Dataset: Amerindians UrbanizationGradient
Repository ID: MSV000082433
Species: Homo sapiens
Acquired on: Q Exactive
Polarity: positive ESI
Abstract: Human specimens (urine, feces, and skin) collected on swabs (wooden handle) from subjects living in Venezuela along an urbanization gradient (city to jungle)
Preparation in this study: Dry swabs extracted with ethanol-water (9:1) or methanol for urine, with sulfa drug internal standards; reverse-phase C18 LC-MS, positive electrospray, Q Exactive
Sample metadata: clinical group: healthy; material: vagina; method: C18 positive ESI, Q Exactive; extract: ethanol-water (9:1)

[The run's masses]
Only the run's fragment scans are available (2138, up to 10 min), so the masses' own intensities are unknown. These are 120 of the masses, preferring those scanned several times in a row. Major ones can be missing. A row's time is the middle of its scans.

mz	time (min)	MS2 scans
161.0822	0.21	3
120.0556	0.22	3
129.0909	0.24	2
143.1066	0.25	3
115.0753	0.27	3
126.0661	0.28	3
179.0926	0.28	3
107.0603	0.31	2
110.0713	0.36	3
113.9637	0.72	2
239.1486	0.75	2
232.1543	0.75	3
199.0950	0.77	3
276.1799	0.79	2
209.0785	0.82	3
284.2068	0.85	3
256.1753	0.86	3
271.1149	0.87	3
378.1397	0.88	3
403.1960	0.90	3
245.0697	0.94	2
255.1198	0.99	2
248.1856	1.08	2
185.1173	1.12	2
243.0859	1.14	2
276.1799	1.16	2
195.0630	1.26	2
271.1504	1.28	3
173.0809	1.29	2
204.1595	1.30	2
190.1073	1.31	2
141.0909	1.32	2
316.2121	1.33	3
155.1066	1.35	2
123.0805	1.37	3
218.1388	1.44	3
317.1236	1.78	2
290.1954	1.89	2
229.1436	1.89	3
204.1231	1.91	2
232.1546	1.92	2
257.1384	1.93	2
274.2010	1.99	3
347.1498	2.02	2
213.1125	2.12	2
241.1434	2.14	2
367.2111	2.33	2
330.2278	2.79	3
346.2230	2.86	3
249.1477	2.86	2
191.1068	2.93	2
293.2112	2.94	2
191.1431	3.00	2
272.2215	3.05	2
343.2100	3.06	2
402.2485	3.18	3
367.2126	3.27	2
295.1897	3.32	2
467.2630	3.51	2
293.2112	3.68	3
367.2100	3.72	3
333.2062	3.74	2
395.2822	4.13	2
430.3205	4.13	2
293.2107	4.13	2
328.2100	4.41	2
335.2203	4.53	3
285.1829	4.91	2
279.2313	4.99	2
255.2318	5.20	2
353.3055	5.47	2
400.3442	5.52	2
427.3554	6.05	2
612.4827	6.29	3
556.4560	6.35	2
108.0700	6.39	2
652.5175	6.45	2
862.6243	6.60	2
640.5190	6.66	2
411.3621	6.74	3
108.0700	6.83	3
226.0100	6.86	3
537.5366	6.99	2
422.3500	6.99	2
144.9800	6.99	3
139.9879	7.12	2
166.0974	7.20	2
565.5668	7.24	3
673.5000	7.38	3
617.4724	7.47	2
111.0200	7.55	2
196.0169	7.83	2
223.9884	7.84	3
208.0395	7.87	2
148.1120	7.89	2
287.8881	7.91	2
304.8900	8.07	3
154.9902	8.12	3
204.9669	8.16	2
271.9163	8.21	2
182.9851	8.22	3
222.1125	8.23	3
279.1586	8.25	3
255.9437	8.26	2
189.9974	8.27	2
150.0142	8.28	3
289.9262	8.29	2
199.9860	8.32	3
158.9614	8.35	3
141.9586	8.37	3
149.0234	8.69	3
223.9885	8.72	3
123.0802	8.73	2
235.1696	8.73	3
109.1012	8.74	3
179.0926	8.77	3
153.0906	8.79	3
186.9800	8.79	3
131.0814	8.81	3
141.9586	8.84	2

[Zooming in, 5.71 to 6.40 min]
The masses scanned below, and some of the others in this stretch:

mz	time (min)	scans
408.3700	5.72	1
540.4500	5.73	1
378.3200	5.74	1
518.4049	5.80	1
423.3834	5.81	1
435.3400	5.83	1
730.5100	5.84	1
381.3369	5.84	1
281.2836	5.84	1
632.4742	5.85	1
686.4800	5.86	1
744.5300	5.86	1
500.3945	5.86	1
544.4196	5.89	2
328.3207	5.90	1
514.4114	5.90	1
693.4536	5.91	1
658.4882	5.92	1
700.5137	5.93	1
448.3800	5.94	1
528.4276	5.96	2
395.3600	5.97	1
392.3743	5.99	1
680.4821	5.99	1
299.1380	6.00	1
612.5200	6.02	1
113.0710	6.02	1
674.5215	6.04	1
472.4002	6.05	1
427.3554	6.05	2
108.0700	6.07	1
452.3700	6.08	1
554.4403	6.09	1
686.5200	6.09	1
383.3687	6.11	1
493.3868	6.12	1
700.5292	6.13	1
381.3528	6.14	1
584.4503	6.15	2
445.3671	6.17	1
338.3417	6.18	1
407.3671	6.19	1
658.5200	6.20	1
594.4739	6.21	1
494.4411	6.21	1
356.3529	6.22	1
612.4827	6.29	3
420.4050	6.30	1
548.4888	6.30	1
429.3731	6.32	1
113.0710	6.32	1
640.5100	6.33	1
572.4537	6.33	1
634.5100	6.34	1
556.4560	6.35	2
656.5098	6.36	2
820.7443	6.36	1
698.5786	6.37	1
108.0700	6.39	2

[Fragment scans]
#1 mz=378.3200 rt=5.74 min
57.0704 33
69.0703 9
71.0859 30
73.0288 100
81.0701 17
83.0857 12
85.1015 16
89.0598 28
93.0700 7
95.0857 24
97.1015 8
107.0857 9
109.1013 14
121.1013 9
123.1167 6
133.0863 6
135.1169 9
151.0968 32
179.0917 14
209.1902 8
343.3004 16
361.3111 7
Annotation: C20H44NO5+; most likely C20H40O5 as [M+NH4]+. No structure assigned.
Ranked candidates for C20H40O5 [M+NH4]+: CCCCCCCCCCCCCOCCOCCOCCOC=O (in silico) (17%); none of these (83%)
Peak assignments: 57.0704 C4H9+; 69.0703 C5H9+; 71.0859 C5H11+; 73.0288 C3H5O2+; 81.0701 C6H9+; 83.0857 C6H11+; 85.1015 C6H13+; 93.0700 C7H9+; 95.0857 C7H11+; 97.1015 C7H13+; 107.0857 C8H11+; 109.1013 C8H13+; 123.1167 C9H15+; 135.1169 C10H15+; 151.0968 C6H15O4+; 179.0917 C7H15O5+

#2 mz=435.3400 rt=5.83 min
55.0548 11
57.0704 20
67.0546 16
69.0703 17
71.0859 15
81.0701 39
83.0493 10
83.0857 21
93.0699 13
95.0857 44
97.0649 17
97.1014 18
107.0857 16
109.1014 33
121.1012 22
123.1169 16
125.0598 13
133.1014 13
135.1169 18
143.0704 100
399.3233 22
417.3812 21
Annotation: Formula candidates: C22H47N2O6+ 0.51. Top candidate: [M+H]+ of C22H46N2O6. Under C22H47N2O6+: assigned ions: 399.3233 C22H43N2O4+, 143.0704 C7H11O3+, 135.1169 C10H15+, 125.0598 C7H9O2+, 123.1169 C9H15+, 109.1014 C8H13+, 107.0857 C8H11+, 97.1014 C7H13+, 97.0649 C6H9O+, 95.0857 C7H11+, 93.0699 C7H9+, 83.0857 C6H11+, 83.0493 C5H7O+, 81.0701 C6H9+, 71.0859 C5H11+, 69.0703 C5H9+, 67.0546 C5H7+, 57.0704 C4H9+, 55.0548 C4H7+.

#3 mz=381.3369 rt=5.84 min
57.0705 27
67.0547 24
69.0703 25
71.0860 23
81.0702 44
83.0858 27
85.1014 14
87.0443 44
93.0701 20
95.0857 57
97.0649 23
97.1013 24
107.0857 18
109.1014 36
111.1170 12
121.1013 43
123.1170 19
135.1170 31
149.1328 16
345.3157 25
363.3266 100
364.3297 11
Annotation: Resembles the [M+H]+ spectrum of FA 18:2;O (m/z 297.2424); the precursor differs by +C6H12. Ion C24H45O3+, neutral C24H44O3. Reads as C6H12 more (longer chain). The formula is firmer than the structure.
Peak assignments: 57.0705 C4H9+; 67.0547 C5H7+; 69.0703 C5H9+; 71.0860 C5H11+; 81.0702 C6H9+; 83.0858 C6H11+; 85.1014 C6H13+; 93.0701 C7H9+; 95.0857 C7H11+; 97.0649 C6H9O+; 97.1013 C7H13+; 107.0857 C8H11+; 109.1014 C8H13+; 111.1170 C8H15+; 123.1170 C9H15+; 135.1170 C10H15+; 149.1328 C11H17+; 345.3157 C24H41O+ loss of 2 H2O; 363.3266 C24H43O2+ loss of H2O

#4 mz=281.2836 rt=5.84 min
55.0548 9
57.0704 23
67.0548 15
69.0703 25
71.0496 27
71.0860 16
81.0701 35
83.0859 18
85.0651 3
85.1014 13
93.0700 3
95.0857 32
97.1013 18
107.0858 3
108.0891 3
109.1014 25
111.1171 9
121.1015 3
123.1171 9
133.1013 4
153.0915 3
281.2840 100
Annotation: The ion is C19H37O+.
Peak assignments: 55.0548 C4H7+; 57.0704 C4H9+; 67.0548 C5H7+; 69.0703 C5H9+; 71.0496 C4H7O+; 71.0860 C5H11+; 81.0701 C6H9+; 83.0859 C6H11+; 85.0651 C5H9O+; 85.1014 C6H13+; 93.0700 C7H9+; 95.0857 C7H11+; 97.1013 C7H13+; 107.0858 C8H11+; 109.1014 C8H13+; 111.1171 C8H15+; 123.1171 C9H15+; 281.2840 C19H37O+ (precursor)

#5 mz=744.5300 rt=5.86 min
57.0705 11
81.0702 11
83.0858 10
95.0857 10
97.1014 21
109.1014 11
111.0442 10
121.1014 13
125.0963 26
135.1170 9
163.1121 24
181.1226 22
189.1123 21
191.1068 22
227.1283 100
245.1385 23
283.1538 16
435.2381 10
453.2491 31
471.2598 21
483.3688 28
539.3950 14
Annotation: Tentative composition C40H74NO11+.
Peak assignments: 57.0705 C4H9+; 81.0702 C6H9+; 83.0858 C6H11+; 95.0857 C7H11+; 97.1014 C7H13+; 109.1014 C8H13+; 111.0442 C6H7O2+; 135.1170 C10H15+; 163.1121 C11H15O+; 181.1226 C11H17O2+; 189.1123 C9H17O4+; 191.1068 C12H15O2+; 227.1283 C12H19O4+; 245.1385 C12H21O5+; 283.1538 C15H23O5+; 471.2598 C24H39O9+; 483.3688 C28H51O6+; 539.3950 C31H55O7+

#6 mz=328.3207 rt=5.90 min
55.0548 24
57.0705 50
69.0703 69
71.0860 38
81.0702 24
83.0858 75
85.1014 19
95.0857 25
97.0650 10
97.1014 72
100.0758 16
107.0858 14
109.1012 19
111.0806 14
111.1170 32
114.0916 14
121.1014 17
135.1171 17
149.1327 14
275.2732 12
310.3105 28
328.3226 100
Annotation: The ion is C20H42NO2+. Class: Fatty Acyls.
Peak assignments: 55.0548 C4H7+; 57.0705 C4H9+; 69.0703 C5H9+; 71.0860 C5H11+; 81.0702 C6H9+; 83.0858 C6H11+; 85.1014 C6H13+; 95.0857 C7H11+; 97.0650 C6H9O+; 97.1014 C7H13+; 100.0758 C5H10NO+; 107.0858 C8H11+; 109.1012 C8H13+; 111.0806 C7H11O+; 111.1170 C8H15+; 114.0916 C6H12NO+; 135.1171 C10H15+; 149.1327 C11H17+; 275.2732 C20H35+ loss of 2 H2O + NH3; 310.3105 C20H40NO+ loss of H2O; 328.3226 C20H42NO2+ (precursor)

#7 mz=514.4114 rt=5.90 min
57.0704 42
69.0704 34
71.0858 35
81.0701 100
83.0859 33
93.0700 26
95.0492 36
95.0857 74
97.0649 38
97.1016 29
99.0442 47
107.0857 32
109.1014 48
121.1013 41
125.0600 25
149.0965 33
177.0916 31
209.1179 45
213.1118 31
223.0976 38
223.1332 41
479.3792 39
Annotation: C29H56NO6+; most likely C29H52O6 as [M+NH4]+. No structure assigned.
Peak assignments: 57.0704 C4H9+; 69.0704 C5H9+; 71.0858 C5H11+; 81.0701 C6H9+; 83.0859 C6H11+; 93.0700 C7H9+; 95.0492 C6H7O+; 95.0857 C7H11+; 97.0649 C6H9O+; 97.1016 C7H13+; 99.0442 C5H7O2+; 107.0857 C8H11+; 109.1014 C8H13+; 125.0600 C7H9O2+; 149.0965 C10H13O+; 177.0916 C11H13O2+; 209.1179 C12H17O3+; 213.1118 C11H17O4+; 223.0976 C12H15O4+; 223.1332 C13H19O3+

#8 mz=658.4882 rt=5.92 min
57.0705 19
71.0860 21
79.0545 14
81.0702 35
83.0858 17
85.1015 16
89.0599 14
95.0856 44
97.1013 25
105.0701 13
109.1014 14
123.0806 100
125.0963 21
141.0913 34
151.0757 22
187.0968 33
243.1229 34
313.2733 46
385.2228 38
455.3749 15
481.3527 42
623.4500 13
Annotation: C36H68NO9+; most likely C36H64O9 as [M+NH4]+. No structure assigned.
Peak assignments: 57.0705 C4H9+; 71.0860 C5H11+; 79.0545 C6H7+; 81.0702 C6H9+; 83.0858 C6H11+; 85.1015 C6H13+; 95.0856 C7H11+; 97.1013 C7H13+; 105.0701 C8H9+; 109.1014 C8H13+; 141.0913 C8H13O2+; 151.0757 C9H11O2+; 187.0968 C9H15O4+; 243.1229 C12H19O5+; 313.2733 C19H37O3+; 385.2228 C20H33O7+; 455.3749 C27H51O5+; 481.3527 C28H49O6+; 623.4500 C36H63O8+ loss of H2O + NH3

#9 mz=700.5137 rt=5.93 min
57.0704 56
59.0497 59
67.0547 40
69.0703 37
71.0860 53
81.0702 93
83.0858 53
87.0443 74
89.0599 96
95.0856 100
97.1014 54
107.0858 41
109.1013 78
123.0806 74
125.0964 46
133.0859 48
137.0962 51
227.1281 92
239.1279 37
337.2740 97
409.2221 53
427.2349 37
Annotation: Fragments with one fitting formula: 109.1013 C8H13+, 107.0858 C8H11+, 97.1014 C7H13+, 95.0856 C7H11+, 89.0599 C4H9O2+, 87.0443 C4H7O2+, 83.0858 C6H11+, 81.0702 C6H9+, 71.0860 C5H11+, 69.0703 C5H9+, 67.0547 C5H7+, 59.0497 C3H7O+, 57.0704 C4H9+.

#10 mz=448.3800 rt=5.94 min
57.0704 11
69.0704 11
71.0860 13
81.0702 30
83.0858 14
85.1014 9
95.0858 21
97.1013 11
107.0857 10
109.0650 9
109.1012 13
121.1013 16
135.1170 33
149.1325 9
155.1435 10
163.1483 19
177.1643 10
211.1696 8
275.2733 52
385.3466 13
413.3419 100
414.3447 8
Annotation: Tentative composition C28H50NO3+.
Peak assignments: 57.0704 C4H9+; 69.0704 C5H9+; 71.0860 C5H11+; 81.0702 C6H9+; 83.0858 C6H11+; 85.1014 C6H13+; 95.0858 C7H11+; 97.1013 C7H13+; 107.0857 C8H11+; 109.0650 C7H9O+; 109.1012 C8H13+; 135.1170 C10H15+; 149.1325 C11H17+; 155.1435 C10H19O+; 163.1483 C12H19+; 177.1643 C13H21+; 211.1696 C13H23O2+; 275.2733 C20H35+; 385.3466 C27H45O+ loss of CH5NO2; 413.3419 C28H45O2+ loss of H2O + NH3

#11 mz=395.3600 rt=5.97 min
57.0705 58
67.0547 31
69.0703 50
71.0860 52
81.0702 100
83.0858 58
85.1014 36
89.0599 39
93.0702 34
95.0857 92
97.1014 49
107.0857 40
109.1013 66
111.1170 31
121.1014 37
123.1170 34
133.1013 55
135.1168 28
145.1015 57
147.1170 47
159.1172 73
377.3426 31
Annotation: Fragments with one fitting formula: 159.1172 C12H15+, 147.1170 C11H15+, 145.1015 C11H13+, 135.1168 C10H15+, 123.1170 C9H15+, 111.1170 C8H15+, 109.1013 C8H13+, 107.0857 C8H11+, 97.1014 C7H13+, 95.0857 C7H11+, 93.0702 C7H9+, 89.0599 C4H9O2+, 85.1014 C6H13+, 83.0858 C6H11+, 81.0702 C6H9+, 71.0860 C5H11+, 69.0703 C5H9+, 67.0547 C5H7+, 57.0705 C4H9+.

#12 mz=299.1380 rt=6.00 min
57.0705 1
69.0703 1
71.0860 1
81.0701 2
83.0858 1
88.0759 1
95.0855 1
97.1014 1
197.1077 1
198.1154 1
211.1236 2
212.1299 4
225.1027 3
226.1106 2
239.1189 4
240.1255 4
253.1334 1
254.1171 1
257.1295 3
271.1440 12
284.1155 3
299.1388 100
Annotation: Tentative composition C17H19N2O3+. A better scan would help confirm this.
Peak assignments: 57.0705 C4H9+; 69.0703 C5H9+; 71.0860 C5H11+; 81.0701 C6H9+; 83.0858 C6H11+; 88.0759 C4H10NO+; 95.0855 C7H11+; 97.1014 C7H13+; 197.1077 C13H13N2+; 211.1236 C14H15N2+ loss of C3H4O3; 212.1299 C14H16N2+•; 225.1027 C14H13N2O+ loss of C3H6O2; 226.1106 C14H14N2O+•; 239.1189 C15H15N2O+ loss of C2H4O2; 240.1255 C15H16N2O+•; 253.1334 C16H17N2O+ loss of CH2O2; 254.1171 C16H16NO2+ loss of CH3NO; 257.1295 C15H17N2O2+ loss of C2H2O; 271.1440 C16H19N2O2+ loss of CO; 284.1155 C16H16N2O3+•; 299.1388 C17H19N2O3+ (precursor)

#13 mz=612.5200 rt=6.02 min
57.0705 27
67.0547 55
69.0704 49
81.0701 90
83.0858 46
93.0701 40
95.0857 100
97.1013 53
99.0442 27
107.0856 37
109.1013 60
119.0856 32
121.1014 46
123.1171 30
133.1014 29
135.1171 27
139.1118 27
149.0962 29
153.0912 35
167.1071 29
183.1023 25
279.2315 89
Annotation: Tentative composition C36H70NO6+.
Peak assignments: 57.0705 C4H9+; 67.0547 C5H7+; 69.0704 C5H9+; 81.0701 C6H9+; 83.0858 C6H11+; 93.0701 C7H9+; 95.0857 C7H11+; 97.1013 C7H13+; 99.0442 C5H7O2+; 107.0856 C8H11+; 109.1013 C8H13+; 119.0856 C9H11+; 123.1171 C9H15+; 135.1171 C10H15+; 139.1118 C9H15O+; 149.0962 C10H13O+; 153.0912 C9H13O2+; 167.1071 C10H15O2+; 183.1023 C10H15O3+; 279.2315 C18H31O2+

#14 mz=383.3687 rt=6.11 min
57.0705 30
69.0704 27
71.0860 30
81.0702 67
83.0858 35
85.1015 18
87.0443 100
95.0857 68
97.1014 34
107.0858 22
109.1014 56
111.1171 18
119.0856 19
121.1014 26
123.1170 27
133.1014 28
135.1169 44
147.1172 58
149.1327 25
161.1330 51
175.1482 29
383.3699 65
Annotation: Fragments with one fitting formula: 161.1330 C12H17+, 149.1327 C11H17+, 147.1172 C11H15+, 135.1169 C10H15+, 123.1170 C9H15+, 119.0856 C9H11+, 111.1171 C8H15+, 109.1014 C8H13+, 107.0858 C8H11+, 97.1014 C7H13+, 95.0857 C7H11+, 87.0443 C4H7O2+, 85.1015 C6H13+, 83.0858 C6H11+, 81.0702 C6H9+, 71.0860 C5H11+, 69.0704 C5H9+, 57.0705 C4H9+.

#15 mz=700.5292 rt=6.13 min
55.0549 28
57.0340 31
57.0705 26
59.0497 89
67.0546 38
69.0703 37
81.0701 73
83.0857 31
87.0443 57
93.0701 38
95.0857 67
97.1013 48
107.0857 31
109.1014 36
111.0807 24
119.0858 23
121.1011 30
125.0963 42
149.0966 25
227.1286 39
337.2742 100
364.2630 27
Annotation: The ion is C39H75NO7P+. Class: Glycerophospholipids.
Peak assignments: 55.0549 C4H7+; 57.0340 C3H5O+; 57.0705 C4H9+; 59.0497 C3H7O+; 67.0546 C5H7+; 69.0703 C5H9+; 81.0701 C6H9+; 83.0857 C6H11+; 87.0443 C4H7O2+; 93.0701 C7H9+; 95.0857 C7H11+; 97.1013 C7H13+; 107.0857 C8H11+; 109.1014 C8H13+; 111.0807 C7H11O+; 119.0858 C9H11+; 149.0966 C10H13O+; 227.1286 C12H19O4+; 337.2742 C21H37O3+

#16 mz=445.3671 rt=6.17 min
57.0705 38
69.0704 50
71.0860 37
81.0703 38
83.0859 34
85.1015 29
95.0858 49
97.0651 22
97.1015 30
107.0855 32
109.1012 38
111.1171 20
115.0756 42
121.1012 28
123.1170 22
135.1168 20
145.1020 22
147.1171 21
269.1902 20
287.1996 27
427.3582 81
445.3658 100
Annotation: C29H49O3+; most likely C29H48O3 as [M+H]+. No structure assigned. Class: Steroids and steroid derivatives.
Peak assignments: 57.0705 C4H9+; 69.0704 C5H9+; 71.0860 C5H11+; 81.0703 C6H9+; 83.0859 C6H11+; 85.1015 C6H13+; 95.0858 C7H11+; 97.0651 C6H9O+; 97.1015 C7H13+; 107.0855 C8H11+; 109.1012 C8H13+; 111.1171 C8H15+; 115.0756 C6H11O2+; 123.1170 C9H15+; 135.1168 C10H15+; 145.1020 C11H13+; 147.1171 C11H15+; 287.1996 C19H27O2+; 427.3582 C29H47O2+ loss of H2O; 445.3658 C29H49O3+ (precursor)

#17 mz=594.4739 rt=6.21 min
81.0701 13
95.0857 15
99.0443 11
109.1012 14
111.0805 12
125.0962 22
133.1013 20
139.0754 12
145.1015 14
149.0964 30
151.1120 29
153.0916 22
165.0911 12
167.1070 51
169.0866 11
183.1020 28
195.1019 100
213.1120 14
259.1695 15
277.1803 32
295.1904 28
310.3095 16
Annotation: C35H64NO6+; most likely C35H60O6 as [M+NH4]+. No structure assigned.
Peak assignments: 81.0701 C6H9+; 95.0857 C7H11+; 99.0443 C5H7O2+; 109.1012 C8H13+; 111.0805 C7H11O+; 139.0754 C8H11O2+; 145.1015 C11H13+; 149.0964 C10H13O+; 151.1120 C10H15O+; 153.0916 C9H13O2+; 165.0911 C10H13O2+; 167.1070 C10H15O2+; 169.0866 C9H13O3+; 183.1020 C10H15O3+; 195.1019 C11H15O3+; 213.1120 C11H17O4+; 259.1695 C17H23O2+; 277.1803 C17H25O3+; 295.1904 C17H27O4+; 310.3095 C20H40NO+

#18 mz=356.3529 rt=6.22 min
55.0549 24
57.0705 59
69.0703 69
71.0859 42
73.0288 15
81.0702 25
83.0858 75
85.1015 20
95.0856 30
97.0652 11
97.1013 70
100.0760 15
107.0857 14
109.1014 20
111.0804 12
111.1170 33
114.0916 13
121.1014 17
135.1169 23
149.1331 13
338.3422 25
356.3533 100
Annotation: C22H46NO2+; most likely C22H45NO2 as [M+H]+. No structure assigned. Class: Fatty Acyls.
Peak assignments: 55.0549 C4H7+; 57.0705 C4H9+; 69.0703 C5H9+; 71.0859 C5H11+; 73.0288 C3H5O2+; 81.0702 C6H9+; 83.0858 C6H11+; 85.1015 C6H13+; 95.0856 C7H11+; 97.0652 C6H9O+; 97.1013 C7H13+; 100.0760 C5H10NO+; 107.0857 C8H11+; 109.1014 C8H13+; 111.0804 C7H11O+; 111.1170 C8H15+; 114.0916 C6H12NO+; 135.1169 C10H15+; 149.1331 C11H17+; 338.3422 C22H44NO+ loss of H2O; 356.3533 C22H46NO2+ (precursor)

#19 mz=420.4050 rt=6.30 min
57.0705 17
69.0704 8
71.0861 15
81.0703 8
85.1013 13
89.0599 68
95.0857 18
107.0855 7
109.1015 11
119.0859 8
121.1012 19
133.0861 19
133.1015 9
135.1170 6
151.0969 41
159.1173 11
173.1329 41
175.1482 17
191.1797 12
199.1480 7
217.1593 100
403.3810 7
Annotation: C24H54NO4+; most likely C24H50O4 as [M+NH4]+. No structure assigned. Class: Organooxygen compounds.
Ranked candidates for C24H50O4 [M+NH4]+: 2-[2-(2-octadecoxyethoxy)ethoxy]ethanol, CCCCCCCCCCCCCCCCCCOCCOCCOCCO (43%); none of these (57%)
Peak assignments: 57.0705 C4H9+; 69.0704 C5H9+; 71.0861 C5H11+; 81.0703 C6H9+; 85.1013 C6H13+; 95.0857 C7H11+; 107.0855 C8H11+; 109.1015 C8H13+; 119.0859 C9H11+; 135.1170 C10H15+; 151.0969 C6H15O4+; 175.1482 C13H19+; 191.1797 C14H23+; 403.3810 C24H51O4+ loss of NH3

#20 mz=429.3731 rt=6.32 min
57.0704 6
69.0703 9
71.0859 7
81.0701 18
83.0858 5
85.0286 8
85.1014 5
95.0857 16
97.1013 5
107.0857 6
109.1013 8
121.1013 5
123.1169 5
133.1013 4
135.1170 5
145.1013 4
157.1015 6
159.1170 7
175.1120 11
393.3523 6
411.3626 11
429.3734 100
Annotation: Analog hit: cholestan-6-oxo-3,5-diol (LMST01010126) | CC(C)CCCC(C)C1CCC2C3CC(=O)C4(O)CC(O)CCC4(C)C3CCC12C | [M+H-H2O]+ | delta +28.0313 | +C2H4. That gives C29H49O2+. The scaffold is a hypothesis.
Peak assignments: 57.0704 C4H9+; 69.0703 C5H9+; 71.0859 C5H11+; 81.0701 C6H9+; 83.0858 C6H11+; 85.1014 C6H13+; 95.0857 C7H11+; 97.1013 C7H13+; 107.0857 C8H11+; 109.1013 C8H13+; 123.1169 C9H15+; 135.1170 C10H15+; 145.1013 C11H13+; 157.1015 C12H13+; 159.1170 C12H15+; 175.1120 C12H15O+; 393.3523 C29H45+ loss of 2 H2O; 411.3626 C29H47O+ loss of H2O; 429.3734 C29H49O2+ (precursor)

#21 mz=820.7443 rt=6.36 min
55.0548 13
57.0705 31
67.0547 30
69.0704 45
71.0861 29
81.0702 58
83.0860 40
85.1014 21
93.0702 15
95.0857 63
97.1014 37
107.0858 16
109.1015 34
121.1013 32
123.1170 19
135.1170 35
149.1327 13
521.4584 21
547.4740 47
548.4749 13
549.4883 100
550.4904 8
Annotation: C51H98NO6+; most likely C51H94O6 as [M+NH4]+. No structure assigned. Class: Glycerolipids.
Peak assignments: 55.0548 C4H7+; 57.0705 C4H9+; 67.0547 C5H7+; 69.0704 C5H9+; 71.0861 C5H11+; 81.0702 C6H9+; 83.0860 C6H11+; 85.1014 C6H13+; 93.0702 C7H9+; 95.0857 C7H11+; 97.1014 C7H13+; 107.0858 C8H11+; 109.1015 C8H13+; 123.1170 C9H15+; 135.1170 C10H15+; 149.1327 C11H17+; 521.4584 C33H61O4+; 547.4740 C35H63O4+; 549.4883 C35H65O4+

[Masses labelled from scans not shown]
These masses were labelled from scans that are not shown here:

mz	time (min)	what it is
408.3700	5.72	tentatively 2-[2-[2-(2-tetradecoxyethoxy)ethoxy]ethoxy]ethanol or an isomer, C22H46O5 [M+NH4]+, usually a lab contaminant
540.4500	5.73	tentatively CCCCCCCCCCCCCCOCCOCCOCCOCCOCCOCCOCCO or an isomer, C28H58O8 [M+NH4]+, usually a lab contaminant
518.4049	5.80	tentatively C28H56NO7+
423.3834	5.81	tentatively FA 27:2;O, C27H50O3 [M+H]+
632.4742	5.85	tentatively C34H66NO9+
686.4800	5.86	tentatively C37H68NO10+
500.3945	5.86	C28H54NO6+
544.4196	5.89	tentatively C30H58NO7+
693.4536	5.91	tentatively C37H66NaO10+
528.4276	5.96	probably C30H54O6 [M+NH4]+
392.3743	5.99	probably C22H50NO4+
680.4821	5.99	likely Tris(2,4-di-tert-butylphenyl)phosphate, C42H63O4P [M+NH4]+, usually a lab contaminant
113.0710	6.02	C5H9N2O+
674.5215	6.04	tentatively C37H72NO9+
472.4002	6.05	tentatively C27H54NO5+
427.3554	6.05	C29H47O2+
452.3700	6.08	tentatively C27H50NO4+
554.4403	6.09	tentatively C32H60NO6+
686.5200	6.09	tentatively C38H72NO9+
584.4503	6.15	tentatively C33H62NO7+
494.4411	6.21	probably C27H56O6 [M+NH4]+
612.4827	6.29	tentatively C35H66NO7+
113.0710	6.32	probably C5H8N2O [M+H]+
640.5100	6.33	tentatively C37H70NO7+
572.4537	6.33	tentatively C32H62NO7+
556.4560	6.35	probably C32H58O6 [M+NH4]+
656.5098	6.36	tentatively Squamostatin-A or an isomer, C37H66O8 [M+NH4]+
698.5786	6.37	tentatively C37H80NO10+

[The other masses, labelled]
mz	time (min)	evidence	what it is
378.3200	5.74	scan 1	probably C20H40O5 [M+NH4]+
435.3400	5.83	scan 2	unknown
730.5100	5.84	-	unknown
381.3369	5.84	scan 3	probably C24H44O3 [M+H]+
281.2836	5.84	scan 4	C19H37O+
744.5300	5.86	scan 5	tentatively C40H74NO11+
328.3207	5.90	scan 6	C20H42NO2+
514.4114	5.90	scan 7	probably C29H52O6 [M+NH4]+
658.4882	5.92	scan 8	probably C36H64O9 [M+NH4]+
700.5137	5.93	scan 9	unknown
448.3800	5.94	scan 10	tentatively C28H50NO3+
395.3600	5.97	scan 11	unknown
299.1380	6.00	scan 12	tentatively C17H19N2O3+
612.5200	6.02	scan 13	tentatively C36H70NO6+
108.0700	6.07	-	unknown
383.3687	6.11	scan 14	unknown
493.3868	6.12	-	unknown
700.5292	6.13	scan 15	C39H75NO7P+
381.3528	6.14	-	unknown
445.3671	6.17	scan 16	probably C29H48O3 [M+H]+
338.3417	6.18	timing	probably [M+H-H2O]+ of the molecule that gives 356.3529 (C22H45NO2)
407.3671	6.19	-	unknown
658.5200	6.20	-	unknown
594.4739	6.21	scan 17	probably C35H60O6 [M+NH4]+
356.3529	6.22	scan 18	probably C22H45NO2 [M+H]+
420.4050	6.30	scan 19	probably C24H50O4 [M+NH4]+
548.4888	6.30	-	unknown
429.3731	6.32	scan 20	C29H49O2+
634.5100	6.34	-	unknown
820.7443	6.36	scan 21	probably C51H94O6 [M+NH4]+
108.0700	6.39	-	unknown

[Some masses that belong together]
- At 6.22 min, 2 masses probably come from one molecule, C22H45NO2: 356.3529 [M+H]+ and 338.3417 [M+H-H2O]+.